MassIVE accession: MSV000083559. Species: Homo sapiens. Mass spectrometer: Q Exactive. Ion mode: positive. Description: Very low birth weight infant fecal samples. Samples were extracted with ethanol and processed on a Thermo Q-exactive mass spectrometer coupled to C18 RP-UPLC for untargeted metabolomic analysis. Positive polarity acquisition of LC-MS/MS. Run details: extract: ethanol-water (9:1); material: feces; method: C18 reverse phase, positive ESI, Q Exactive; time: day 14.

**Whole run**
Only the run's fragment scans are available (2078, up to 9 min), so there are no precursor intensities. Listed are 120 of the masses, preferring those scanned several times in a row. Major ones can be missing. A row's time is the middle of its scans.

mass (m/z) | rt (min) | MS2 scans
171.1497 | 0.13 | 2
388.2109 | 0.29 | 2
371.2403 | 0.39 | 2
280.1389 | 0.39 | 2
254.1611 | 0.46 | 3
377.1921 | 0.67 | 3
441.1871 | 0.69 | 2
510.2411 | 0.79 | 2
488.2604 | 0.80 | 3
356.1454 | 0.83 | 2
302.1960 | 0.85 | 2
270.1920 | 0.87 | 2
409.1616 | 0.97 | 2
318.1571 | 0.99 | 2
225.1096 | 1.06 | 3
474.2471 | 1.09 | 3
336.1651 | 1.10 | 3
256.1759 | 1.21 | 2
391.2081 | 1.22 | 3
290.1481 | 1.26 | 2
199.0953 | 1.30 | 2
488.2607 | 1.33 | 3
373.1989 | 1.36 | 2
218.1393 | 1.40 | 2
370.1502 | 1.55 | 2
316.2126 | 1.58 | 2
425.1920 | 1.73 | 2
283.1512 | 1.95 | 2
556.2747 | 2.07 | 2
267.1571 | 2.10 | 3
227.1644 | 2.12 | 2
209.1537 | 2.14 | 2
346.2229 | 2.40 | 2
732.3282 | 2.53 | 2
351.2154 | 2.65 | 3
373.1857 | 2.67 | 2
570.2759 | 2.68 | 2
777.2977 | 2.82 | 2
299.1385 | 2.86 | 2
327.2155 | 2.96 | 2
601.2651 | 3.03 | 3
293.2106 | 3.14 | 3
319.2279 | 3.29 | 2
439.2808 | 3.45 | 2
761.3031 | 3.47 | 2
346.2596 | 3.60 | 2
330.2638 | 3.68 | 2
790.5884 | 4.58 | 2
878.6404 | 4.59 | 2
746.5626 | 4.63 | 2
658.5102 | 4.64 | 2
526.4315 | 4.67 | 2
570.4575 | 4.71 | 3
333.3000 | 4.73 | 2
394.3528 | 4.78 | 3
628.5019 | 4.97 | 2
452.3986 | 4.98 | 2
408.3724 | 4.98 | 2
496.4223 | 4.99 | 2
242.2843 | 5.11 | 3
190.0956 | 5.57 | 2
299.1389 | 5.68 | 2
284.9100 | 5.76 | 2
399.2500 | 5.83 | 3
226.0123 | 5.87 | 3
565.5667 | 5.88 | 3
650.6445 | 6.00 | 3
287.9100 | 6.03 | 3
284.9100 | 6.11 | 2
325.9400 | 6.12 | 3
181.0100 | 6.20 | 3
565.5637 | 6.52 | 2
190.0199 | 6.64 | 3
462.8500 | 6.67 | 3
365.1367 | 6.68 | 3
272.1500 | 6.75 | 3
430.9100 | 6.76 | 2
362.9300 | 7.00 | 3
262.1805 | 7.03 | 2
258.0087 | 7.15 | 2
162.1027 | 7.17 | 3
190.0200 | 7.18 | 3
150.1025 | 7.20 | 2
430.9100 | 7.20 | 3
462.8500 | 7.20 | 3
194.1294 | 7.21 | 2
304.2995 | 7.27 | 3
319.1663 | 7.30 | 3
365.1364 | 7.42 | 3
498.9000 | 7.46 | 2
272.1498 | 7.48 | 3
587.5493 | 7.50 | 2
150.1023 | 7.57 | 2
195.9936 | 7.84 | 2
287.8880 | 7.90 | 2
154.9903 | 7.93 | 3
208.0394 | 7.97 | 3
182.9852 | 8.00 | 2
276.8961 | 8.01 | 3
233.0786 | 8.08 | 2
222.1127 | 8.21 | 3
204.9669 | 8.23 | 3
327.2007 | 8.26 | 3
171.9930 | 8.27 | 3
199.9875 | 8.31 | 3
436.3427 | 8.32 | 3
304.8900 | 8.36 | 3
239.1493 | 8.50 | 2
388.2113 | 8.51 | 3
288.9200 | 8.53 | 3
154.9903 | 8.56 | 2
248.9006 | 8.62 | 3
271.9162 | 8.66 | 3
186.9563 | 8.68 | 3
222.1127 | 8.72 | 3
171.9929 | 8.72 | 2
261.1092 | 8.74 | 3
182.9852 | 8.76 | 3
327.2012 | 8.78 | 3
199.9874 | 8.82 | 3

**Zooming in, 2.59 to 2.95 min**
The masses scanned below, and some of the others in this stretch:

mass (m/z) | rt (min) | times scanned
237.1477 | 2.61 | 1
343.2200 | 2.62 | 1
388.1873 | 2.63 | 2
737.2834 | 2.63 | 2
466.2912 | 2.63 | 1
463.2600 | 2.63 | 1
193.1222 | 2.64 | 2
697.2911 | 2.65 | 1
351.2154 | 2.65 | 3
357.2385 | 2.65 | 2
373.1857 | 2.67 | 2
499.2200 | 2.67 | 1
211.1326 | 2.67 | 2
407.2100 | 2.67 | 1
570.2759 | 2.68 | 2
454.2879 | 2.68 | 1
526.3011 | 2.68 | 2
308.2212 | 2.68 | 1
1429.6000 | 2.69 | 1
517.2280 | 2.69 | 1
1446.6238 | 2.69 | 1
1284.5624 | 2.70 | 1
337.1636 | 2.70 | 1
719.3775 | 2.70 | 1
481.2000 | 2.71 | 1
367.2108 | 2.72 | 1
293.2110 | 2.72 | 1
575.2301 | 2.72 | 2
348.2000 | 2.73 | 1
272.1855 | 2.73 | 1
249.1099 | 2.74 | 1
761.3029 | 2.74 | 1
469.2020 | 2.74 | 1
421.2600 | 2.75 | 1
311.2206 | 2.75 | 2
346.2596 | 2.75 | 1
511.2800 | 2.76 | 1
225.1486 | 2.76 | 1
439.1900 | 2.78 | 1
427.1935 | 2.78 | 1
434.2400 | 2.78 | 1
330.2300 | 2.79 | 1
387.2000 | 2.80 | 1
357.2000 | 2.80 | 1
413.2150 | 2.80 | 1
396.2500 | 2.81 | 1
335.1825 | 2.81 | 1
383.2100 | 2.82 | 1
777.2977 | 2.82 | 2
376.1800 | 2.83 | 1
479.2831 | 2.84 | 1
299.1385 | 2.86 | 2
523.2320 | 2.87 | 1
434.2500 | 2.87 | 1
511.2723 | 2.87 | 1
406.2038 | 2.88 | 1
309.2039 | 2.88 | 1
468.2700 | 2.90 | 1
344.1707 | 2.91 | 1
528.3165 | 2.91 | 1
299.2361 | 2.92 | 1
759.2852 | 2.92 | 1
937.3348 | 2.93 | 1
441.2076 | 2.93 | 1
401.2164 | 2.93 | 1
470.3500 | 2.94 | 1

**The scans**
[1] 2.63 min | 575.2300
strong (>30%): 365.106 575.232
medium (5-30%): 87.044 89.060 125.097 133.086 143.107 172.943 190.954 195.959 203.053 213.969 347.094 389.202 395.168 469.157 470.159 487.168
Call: Likely formula C24H40O14 ([M+Na]+, ion C24H40NaO14+). Another ion of the same compound would help confirm this. (p = 0.90).
Annotated peaks: 87.044 = C4H7O2+ | 89.060 = C4H9O2+ | 125.097 = C8H13O+ | 133.086 = C6H13O3+ | 143.107 = C8H15O2+ | 203.053 = C6H12NaO6+ | 347.094 = C12H20NaO10+ | 389.202 = C15H33O11+ | 395.168 = C18H28NaO8+ | 469.157 = C18H29O14+ | 575.232 = C24H40NaO14+ precursor

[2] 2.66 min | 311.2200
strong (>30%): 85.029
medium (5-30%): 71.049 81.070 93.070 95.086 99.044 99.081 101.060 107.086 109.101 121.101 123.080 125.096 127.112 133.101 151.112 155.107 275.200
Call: Precursor loses 2 H2O to 275.200. Ranked ion formulas (unconfirmed): C18H31O4+ 0.77. Under C18H31O4+: assigned ions: 275.200 C18H27O2+, 155.107 C9H15O2+, 151.112 C10H15O+, 133.101 C10H13+, 127.112 C8H15O+, 125.096 C8H13O+, 123.080 C8H11O+, 121.101 C9H13+, 109.101 C8H13+, 107.086 C8H11+, 101.060 C5H9O2+, 99.081 C6H11O+, 99.044 C5H7O2+, 95.086 C7H11+, 93.070 C7H9+, 85.029 C4H5O2+, 81.070 C6H9+, 71.049 C4H7O+.

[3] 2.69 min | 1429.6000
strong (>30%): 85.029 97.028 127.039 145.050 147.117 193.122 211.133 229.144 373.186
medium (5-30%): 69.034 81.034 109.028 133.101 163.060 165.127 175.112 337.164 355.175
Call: Fragments with one fitting formula: 147.117 C11H15+, 133.101 C10H13+, 85.029 C4H5O2+, 69.034 C4H5O+.

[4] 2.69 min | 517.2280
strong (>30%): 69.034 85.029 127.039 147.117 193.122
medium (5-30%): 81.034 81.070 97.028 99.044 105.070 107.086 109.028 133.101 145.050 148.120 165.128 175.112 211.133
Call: Likely formula C24H36O12 ([M+H]+, ion C24H37O12+). (p = 0.81).
Annotated peaks: 69.034 = C4H5O+ | 81.034 = C5H5O+ | 81.070 = C6H9+ | 85.029 = C4H5O2+ | 97.028 = C5H5O2+ | 99.044 = C5H7O2+ | 105.070 = C8H9+ | 107.086 = C8H11+ | 109.028 = C6H5O2+ | 127.039 = C6H7O3+ | 133.101 = C10H13+ | 145.050 = C6H9O4+ | 147.117 = C11H15+ | 165.128 = C11H17O+ | 175.112 = C12H15O+ | 193.122 = C12H17O2+ | 211.133 = C12H19O3+

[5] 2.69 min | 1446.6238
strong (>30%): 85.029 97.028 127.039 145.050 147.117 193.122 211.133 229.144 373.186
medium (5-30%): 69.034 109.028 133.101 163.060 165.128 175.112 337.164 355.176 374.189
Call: Fragments with one fitting formula: 147.117 C11H15+, 133.101 C10H13+, 85.029 C4H5O2+, 69.034 C4H5O+.

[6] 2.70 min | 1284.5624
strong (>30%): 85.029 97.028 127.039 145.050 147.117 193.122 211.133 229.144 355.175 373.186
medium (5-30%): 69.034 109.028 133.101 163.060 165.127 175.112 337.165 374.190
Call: Fragments with one fitting formula: 147.117 C11H15+, 133.101 C10H13+, 85.029 C4H5O2+, 69.034 C4H5O+.

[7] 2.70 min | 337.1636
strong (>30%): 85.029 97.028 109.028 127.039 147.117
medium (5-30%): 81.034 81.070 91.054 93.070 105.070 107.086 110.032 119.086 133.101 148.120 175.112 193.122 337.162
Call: Ion formula probably C18H25O6+. (p = 0.78).
Annotated peaks: 81.034 = C5H5O+ | 81.070 = C6H9+ | 85.029 = C4H5O2+ | 91.054 = C7H7+ | 93.070 = C7H9+ | 97.028 = C5H5O2+ | 105.070 = C8H9+ | 107.086 = C8H11+ | 109.028 = C6H5O2+ | 119.086 = C9H11+ | 127.039 = C6H7O3+ | 133.101 = C10H13+ | 147.117 = C11H15+ | 175.112 = C12H15O+ | 193.122 = C12H17O2+ | 337.162 = C18H25O6+ precursor

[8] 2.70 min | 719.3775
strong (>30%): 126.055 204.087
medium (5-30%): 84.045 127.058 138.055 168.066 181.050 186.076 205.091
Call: Ion formula probably C34H59N2O12S+. (p = 0.50).
Annotated peaks: 84.045 = C4H6NO+ | 126.055 = C6H8NO2+ | 138.055 = C7H8NO2+ | 168.066 = C8H10NO3+ | 181.050 = C9H9O4+ | 186.076 = C8H12NO4+ | 204.087 = C8H14NO5+

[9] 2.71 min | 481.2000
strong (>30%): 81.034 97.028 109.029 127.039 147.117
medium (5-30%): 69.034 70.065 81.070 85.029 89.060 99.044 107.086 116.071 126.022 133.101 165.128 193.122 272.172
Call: Fragments with one fitting formula: 147.117 C11H15+, 133.101 C10H13+, 116.071 C5H10NO2+, 107.086 C8H11+, 89.060 C4H9O2+, 85.029 C4H5O2+, 81.070 C6H9+, 81.034 C5H5O+, 70.065 C4H8N+, 69.034 C4H5O+. Possible markers: 89.060 (polyethylene glycol unit), 70.065 (proline immonium).

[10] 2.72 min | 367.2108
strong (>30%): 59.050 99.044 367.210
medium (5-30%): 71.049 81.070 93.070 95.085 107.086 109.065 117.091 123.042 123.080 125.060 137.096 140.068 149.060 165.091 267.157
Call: Ion formula probably C20H31O6+. A better scan would help confirm this. (p = 0.80).
Annotated peaks: 59.050 = C3H7O+ | 71.049 = C4H7O+ | 81.070 = C6H9+ | 93.070 = C7H9+ | 95.085 = C7H11+ | 99.044 = C5H7O2+ | 107.086 = C8H11+ | 109.065 = C7H9O+ | 117.091 = C6H13O2+ | 123.080 = C8H11O+ | 125.060 = C7H9O2+ | 137.096 = C9H13O+ | 149.060 = C9H9O2+ | 165.091 = C10H13O2+ | 367.210 = C20H31O6+ precursor

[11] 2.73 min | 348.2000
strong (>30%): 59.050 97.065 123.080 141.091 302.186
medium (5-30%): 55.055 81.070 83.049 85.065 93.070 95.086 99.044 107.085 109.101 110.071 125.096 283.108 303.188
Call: Fragments with one fitting formula: 109.101 C8H13+, 107.085 C8H11+, 95.086 C7H11+, 93.070 C7H9+, 81.070 C6H9+, 59.050 C3H7O+, 55.055 C4H7+.

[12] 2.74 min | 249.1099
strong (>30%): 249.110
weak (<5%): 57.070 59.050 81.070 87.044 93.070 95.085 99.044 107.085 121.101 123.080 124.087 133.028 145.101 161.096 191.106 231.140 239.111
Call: Ion formula probably C12H18NaO4+. (p = 0.59).
Annotated peaks: 57.070 = C4H9+ | 59.050 = C3H7O+ | 81.070 = C6H9+ | 87.044 = C4H7O2+ | 93.070 = C7H9+ | 95.085 = C7H11+ | 99.044 = C5H7O2+ | 107.085 = C8H11+ | 121.101 = C9H13+ | 123.080 = C8H11O+ | 133.028 = C8H5O2+ | 145.101 = C11H13+ | 161.096 = C11H13O+ | 191.106 = C12H15O2+ | 249.110 = C12H18NaO4+ precursor

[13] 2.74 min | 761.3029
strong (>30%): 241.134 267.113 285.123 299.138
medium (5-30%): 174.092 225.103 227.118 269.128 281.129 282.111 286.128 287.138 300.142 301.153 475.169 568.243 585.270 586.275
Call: Likely formula C39H44N4O12 ([M+H]+, ion C39H45N4O12+). (p = 0.96). Likely class: Tetrapyrroles and derivatives.
Candidates for C39H44N4O12 [M+H]+, with the chance of each: mono(glucosyluronic acid)bilirubin, C=CC1=C(C)C(=Cc2[nH]c(Cc3[nH]c(C=C4NC(=O)C(C)=C4C=C)c(C)c3CCC(=O)OC3OC(C(=O)O)C(O)C(O)C3O)c(CCC(=O)O)c2C)NC1=O (0.23) | Bilirubin glucuronide, C=CC1=C(C)C(=Cc2[nH]c(Cc3[nH]c(C=C4NC(=O)C(C)=C4C=C)c(C)c3CCC(=O)O)c(CCC(=O)OC3OC(C(=O)O)C(O)C(O)C3O)c2C)NC1=O (0.23) | C=CC1=C(C)C(=Cc2[nH]c(Cc3[nH]c(C=C4NC(=O)C(C)=C4C=C)c(C)c3CCC(=O)OC3C(O)C(O)OC(C(=O)O)C3O)c(CCC(=O)O)c2C)NC1=O (0.03) | C=CC1=C(C)C(=O)NC1=Cc1[nH]c(Cc2[nH]c(C=C3N=C(OC(=O)C4OC(O)C(O)C(O)C4O)C(C=C)=C3C)c(C)c2CCC(=O)O)c(CCC(=O)O)c1C (0.03) | not listed (0.48)
Annotated peaks: 174.092 = C11H12NO+ | 225.103 = C14H13N2O+ | 227.118 = C14H15N2O+ | 241.134 = C15H17N2O+ | 267.113 = C16H15N2O2+ | 269.128 = C16H17N2O2+ | 281.129 = C17H17N2O2+ | 285.123 = C16H17N2O3+ | 287.138 = C16H19N2O3+ | 299.138 = C17H19N2O3+ | 301.153 = C17H21N2O3+ | 586.275 = C30H40N3O9+

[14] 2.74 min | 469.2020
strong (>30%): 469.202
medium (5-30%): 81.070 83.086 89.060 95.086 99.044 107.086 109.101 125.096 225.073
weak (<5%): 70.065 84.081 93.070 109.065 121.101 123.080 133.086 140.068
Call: Fragments with one fitting formula: 121.101 C9H13+, 109.101 C8H13+, 107.086 C8H11+, 95.086 C7H11+, 93.070 C7H9+, 89.060 C4H9O2+, 84.081 C5H10N+, 83.086 C6H11+, 81.070 C6H9+, 70.065 C4H8N+. Possible markers: 89.060 (polyethylene glycol unit), 84.081 (lysine or pipecolate immonium), 70.065 (proline immonium).

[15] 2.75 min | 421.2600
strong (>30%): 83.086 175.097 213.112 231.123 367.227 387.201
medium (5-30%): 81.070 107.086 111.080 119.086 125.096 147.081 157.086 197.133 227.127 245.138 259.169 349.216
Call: Precursor loses 3 H2O to 367.227. Fragments with one fitting formula: 119.086 C9H11+, 107.086 C8H11+, 83.086 C6H11+, 81.070 C6H9+. Ranked ion formulas (unconfirmed): C24H37O6+ 0.35.

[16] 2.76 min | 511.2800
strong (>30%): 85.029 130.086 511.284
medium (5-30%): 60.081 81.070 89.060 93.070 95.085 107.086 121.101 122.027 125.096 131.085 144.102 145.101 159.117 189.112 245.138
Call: Fragments with one fitting formula: 159.117 C12H15+, 145.101 C11H13+, 131.085 C10H11+, 121.101 C9H13+, 107.086 C8H11+, 95.085 C7H11+, 93.070 C7H9+, 89.060 C4H9O2+, 85.029 C4H5O2+, 81.070 C6H9+, 60.081 C3H10N+. Possible markers: 89.060 (polyethylene glycol unit), 85.029 (the acylcarnitine marker). Ranked ion formulas (unconfirmed): C29H39N2O6+ 0.18.

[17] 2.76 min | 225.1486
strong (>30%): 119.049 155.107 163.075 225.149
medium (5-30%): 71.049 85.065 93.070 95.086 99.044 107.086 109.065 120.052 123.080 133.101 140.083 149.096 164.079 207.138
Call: Likely formula C13H20O3 ([M+H]+, ion C13H21O3+). (p = 0.70).
Annotated peaks: 71.049 = C4H7O+ | 85.065 = C5H9O+ | 93.070 = C7H9+ | 95.086 = C7H11+ | 99.044 = C5H7O2+ | 107.086 = C8H11+ | 109.065 = C7H9O+ | 119.049 = C8H7O+ | 123.080 = C8H11O+ | 133.101 = C10H13+ (loss of C3H8O3) | 149.096 = C10H13O+ (loss of C3H8O2) | 155.107 = C9H15O2+ (loss of C4H6O) | 163.075 = C10H11O2+ | 207.138 = C13H19O2+ (loss of H2O) | 225.149 = C13H21O3+ precursor

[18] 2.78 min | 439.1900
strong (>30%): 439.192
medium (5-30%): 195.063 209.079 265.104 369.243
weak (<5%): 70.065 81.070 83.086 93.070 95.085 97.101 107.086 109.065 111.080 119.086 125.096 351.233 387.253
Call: Fragments with one fitting formula: 125.096 C8H13O+, 119.086 C9H11+, 107.086 C8H11+, 97.101 C7H13+, 95.085 C7H11+, 93.070 C7H9+, 83.086 C6H11+, 81.070 C6H9+, 70.065 C4H8N+. Possible markers: 70.065 (proline immonium).

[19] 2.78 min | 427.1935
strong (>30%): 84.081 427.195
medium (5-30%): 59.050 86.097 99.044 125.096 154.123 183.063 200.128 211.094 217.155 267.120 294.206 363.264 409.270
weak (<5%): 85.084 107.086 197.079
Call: Fragments with one fitting formula: 86.097 C5H12N+, 84.081 C5H10N+, 59.050 C3H7O+. Possible markers: 84.081 (lysine or pipecolate immonium).

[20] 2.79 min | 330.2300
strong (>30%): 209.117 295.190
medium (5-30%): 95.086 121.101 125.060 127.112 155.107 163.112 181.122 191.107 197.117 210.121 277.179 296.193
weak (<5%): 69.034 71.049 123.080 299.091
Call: Likely formula C17H28O5 ([M+NH4]+, ion C17H32NO5+). Much of the strong signal is not assigned to this ion.

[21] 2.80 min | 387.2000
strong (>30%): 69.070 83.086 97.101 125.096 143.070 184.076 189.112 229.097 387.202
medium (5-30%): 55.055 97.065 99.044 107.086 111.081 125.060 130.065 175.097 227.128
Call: Fragments with one fitting formula: 130.065 C9H8N+, 107.086 C8H11+, 97.101 C7H13+, 83.086 C6H11+, 69.070 C5H9+, 55.055 C4H7+. Possible markers: 130.065 (indole methylene).

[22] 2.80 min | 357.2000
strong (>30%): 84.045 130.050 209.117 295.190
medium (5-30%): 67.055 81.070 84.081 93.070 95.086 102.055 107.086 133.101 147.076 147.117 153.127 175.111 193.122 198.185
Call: Fragments with one fitting formula: 147.117 C11H15+, 147.076 C5H11N2O3+, 133.101 C10H13+, 130.050 C5H8NO3+, 107.086 C8H11+, 102.055 C4H8NO2+, 95.086 C7H11+, 93.070 C7H9+, 84.081 C5H10N+, 84.045 C4H6NO+, 81.070 C6H9+, 67.055 C5H7+. Possible markers: 84.081 (lysine or pipecolate immonium), 84.045 (glutamate or glutamine fragment).

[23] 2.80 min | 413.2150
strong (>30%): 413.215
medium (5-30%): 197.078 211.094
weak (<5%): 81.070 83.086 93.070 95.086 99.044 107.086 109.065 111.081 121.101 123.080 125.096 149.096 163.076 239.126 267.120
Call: Likely formula C19H34O8 ([M+Na]+, ion C19H34NaO8+). A better scan would help confirm this. (p = 0.77).
Annotated peaks: 81.070 = C6H9+ | 83.086 = C6H11+ | 93.070 = C7H9+ | 95.086 = C7H11+ | 99.044 = C5H7O2+ | 107.086 = C8H11+ | 109.065 = C7H9O+ | 111.081 = C7H11O+ | 121.101 = C9H13+ | 123.080 = C8H11O+ | 125.096 = C8H13O+ | 149.096 = C10H13O+ | 163.076 = C10H11O2+ | 197.078 = C8H14NaO4+ | 211.094 = C9H16NaO4+ | 239.126 = C11H20NaO4+ | 267.120 = C12H20NaO5+ | 413.215 = C19H34NaO8+ precursor

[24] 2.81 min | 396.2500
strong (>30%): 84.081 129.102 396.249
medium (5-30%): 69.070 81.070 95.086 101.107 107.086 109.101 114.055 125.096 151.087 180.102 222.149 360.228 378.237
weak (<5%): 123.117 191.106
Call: Likely formula C20H33N3O5 ([M+H]+, ion C20H34N3O5+). (p = 0.80). Likely class: Carboxylic acids and derivatives.
Annotated peaks: 69.070 = C5H9+ | 81.070 = C6H9+ | 84.081 = C5H10N+ | 95.086 = C7H11+ | 101.107 = C5H13N2+ | 107.086 = C8H11+ | 109.101 = C8H13+ | 114.055 = C5H8NO2+ | 123.117 = C9H15+ | 125.096 = C8H13O+ | 129.102 = C6H13N2O+ | 151.087 = C8H11N2O+ | 180.102 = C10H14NO2+ | 191.106 = C12H15O2+ | 222.149 = C13H20NO2+ | 360.228 = C20H30N3O3+ (loss of 2 H2O) | 378.237 = C20H32N3O4+ (loss of H2O) | 396.249 = C20H34N3O5+ precursor

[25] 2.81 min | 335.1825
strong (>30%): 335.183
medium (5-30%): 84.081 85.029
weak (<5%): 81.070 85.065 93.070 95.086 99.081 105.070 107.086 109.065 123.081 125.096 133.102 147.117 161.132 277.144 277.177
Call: Fragments with one fitting formula: 161.132 C12H17+, 147.117 C11H15+, 133.102 C10H13+, 107.086 C8H11+, 105.070 C8H9+, 95.086 C7H11+, 93.070 C7H9+, 85.065 C5H9O+, 85.029 C4H5O2+, 84.081 C5H10N+, 81.070 C6H9+. Possible markers: 84.081 (lysine or pipecolate immonium). Ranked ion formulas (unconfirmed): C14H27N2O7+ 0.16; C15H31N2O2S2+ 0.09.

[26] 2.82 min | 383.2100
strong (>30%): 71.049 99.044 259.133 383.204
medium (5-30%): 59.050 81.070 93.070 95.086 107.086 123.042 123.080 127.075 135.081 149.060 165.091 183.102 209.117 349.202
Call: Fragments with one fitting formula: 107.086 C8H11+, 95.086 C7H11+, 93.070 C7H9+, 81.070 C6H9+, 71.049 C4H7O+, 59.050 C3H7O+.

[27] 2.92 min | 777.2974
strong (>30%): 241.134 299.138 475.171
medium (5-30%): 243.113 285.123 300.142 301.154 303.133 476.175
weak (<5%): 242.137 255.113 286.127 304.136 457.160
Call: Likely formula C39H44N4O13 ([M+H]+, ion C39H45N4O13+). (p = 0.76). Likely class: Tetrapyrroles and derivatives.
Annotated peaks: 241.134 = C15H17N2O+ | 243.113 = C14H15N2O2+ | 285.123 = C16H17N2O3+ | 299.138 = C17H19N2O3+ | 301.154 = C17H21N2O3+ | 303.133 = C16H19N2O4+ | 457.160 = C23H25N2O8+ | 475.171 = C23H27N2O9+

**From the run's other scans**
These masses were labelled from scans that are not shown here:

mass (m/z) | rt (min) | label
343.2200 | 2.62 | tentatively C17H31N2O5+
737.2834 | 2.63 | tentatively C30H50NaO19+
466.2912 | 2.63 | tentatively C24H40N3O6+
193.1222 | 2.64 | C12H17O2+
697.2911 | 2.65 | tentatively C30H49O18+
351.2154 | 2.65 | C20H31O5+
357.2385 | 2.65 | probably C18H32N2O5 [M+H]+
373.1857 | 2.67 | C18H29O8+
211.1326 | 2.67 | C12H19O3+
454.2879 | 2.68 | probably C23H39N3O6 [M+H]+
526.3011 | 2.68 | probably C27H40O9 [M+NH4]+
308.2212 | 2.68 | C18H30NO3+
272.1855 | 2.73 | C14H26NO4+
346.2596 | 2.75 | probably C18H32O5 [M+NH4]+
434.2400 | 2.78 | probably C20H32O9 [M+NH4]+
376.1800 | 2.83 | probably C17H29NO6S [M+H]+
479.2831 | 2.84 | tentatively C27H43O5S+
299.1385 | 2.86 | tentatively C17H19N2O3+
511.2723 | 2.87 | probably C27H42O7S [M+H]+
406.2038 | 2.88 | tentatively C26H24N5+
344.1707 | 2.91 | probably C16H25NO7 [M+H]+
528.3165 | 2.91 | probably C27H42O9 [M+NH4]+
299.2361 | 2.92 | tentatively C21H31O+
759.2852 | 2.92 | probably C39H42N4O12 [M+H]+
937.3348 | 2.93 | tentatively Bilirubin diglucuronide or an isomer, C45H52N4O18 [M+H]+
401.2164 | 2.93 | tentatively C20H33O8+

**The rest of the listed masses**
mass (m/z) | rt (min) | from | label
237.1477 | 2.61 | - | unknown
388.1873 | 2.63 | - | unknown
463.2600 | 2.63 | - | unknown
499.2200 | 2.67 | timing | probably [M+H-H2O]+ of the molecule that gives 517.2280 (C24H36O12)
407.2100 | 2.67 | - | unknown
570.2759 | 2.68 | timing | probably [M+NH4]+ of the molecule that gives 575.2301 (C24H40O14)
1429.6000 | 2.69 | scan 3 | unknown
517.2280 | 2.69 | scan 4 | probably C24H36O12 [M+H]+
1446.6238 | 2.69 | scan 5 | unknown
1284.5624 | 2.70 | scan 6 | unknown
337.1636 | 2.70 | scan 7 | tentatively C18H25O6+
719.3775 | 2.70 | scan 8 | tentatively C34H59N2O12S+
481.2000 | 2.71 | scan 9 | unknown
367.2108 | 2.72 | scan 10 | tentatively C20H31O6+
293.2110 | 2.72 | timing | probably [M+H-2H2O]+ of the molecule that gives 346.2596 (C18H32O5)
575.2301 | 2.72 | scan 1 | probably C24H40O14 [M+Na]+
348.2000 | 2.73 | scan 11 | unknown
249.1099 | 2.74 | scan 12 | tentatively C12H18NaO4+
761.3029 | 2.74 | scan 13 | probably C39H44N4O12 [M+H]+
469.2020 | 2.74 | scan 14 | unknown
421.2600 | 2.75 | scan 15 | unknown
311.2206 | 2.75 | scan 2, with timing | probably [M+H-H2O]+ of the molecule that gives 346.2596 (C18H32O5)
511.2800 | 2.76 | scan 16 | unknown
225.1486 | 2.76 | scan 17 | probably C13H20O3 [M+H]+
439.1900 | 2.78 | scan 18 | unknown
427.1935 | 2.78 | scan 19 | unknown
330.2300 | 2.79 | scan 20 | probably C17H28O5 [M+NH4]+ (the spectrum may be mixed)
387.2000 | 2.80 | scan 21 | unknown
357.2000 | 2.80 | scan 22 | unknown
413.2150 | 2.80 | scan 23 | probably C19H34O8 [M+Na]+
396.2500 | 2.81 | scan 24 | probably C20H33N3O5 [M+H]+
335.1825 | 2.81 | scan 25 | unknown
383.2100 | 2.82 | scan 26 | unknown
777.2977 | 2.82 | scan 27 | probably C39H44N4O13 [M+H]+
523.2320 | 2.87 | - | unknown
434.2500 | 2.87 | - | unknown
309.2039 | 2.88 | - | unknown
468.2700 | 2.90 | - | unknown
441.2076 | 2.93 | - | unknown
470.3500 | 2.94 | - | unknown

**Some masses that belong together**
- At 2.69 min, 2 masses probably come from one molecule, C24H36O12: 517.2280 [M+H]+ and 499.2200 [M+H-H2O]+.
- At 2.72 min, 2 masses probably come from one molecule, C24H40O14: 575.2301 [M+Na]+ and 570.2759 [M+NH4]+.
- At 2.75 min, 3 masses probably come from one molecule, C18H32O5: 346.2596 [M+NH4]+, 311.2206 [M+H-H2O]+ and 293.2110 [M+H-2H2O]+.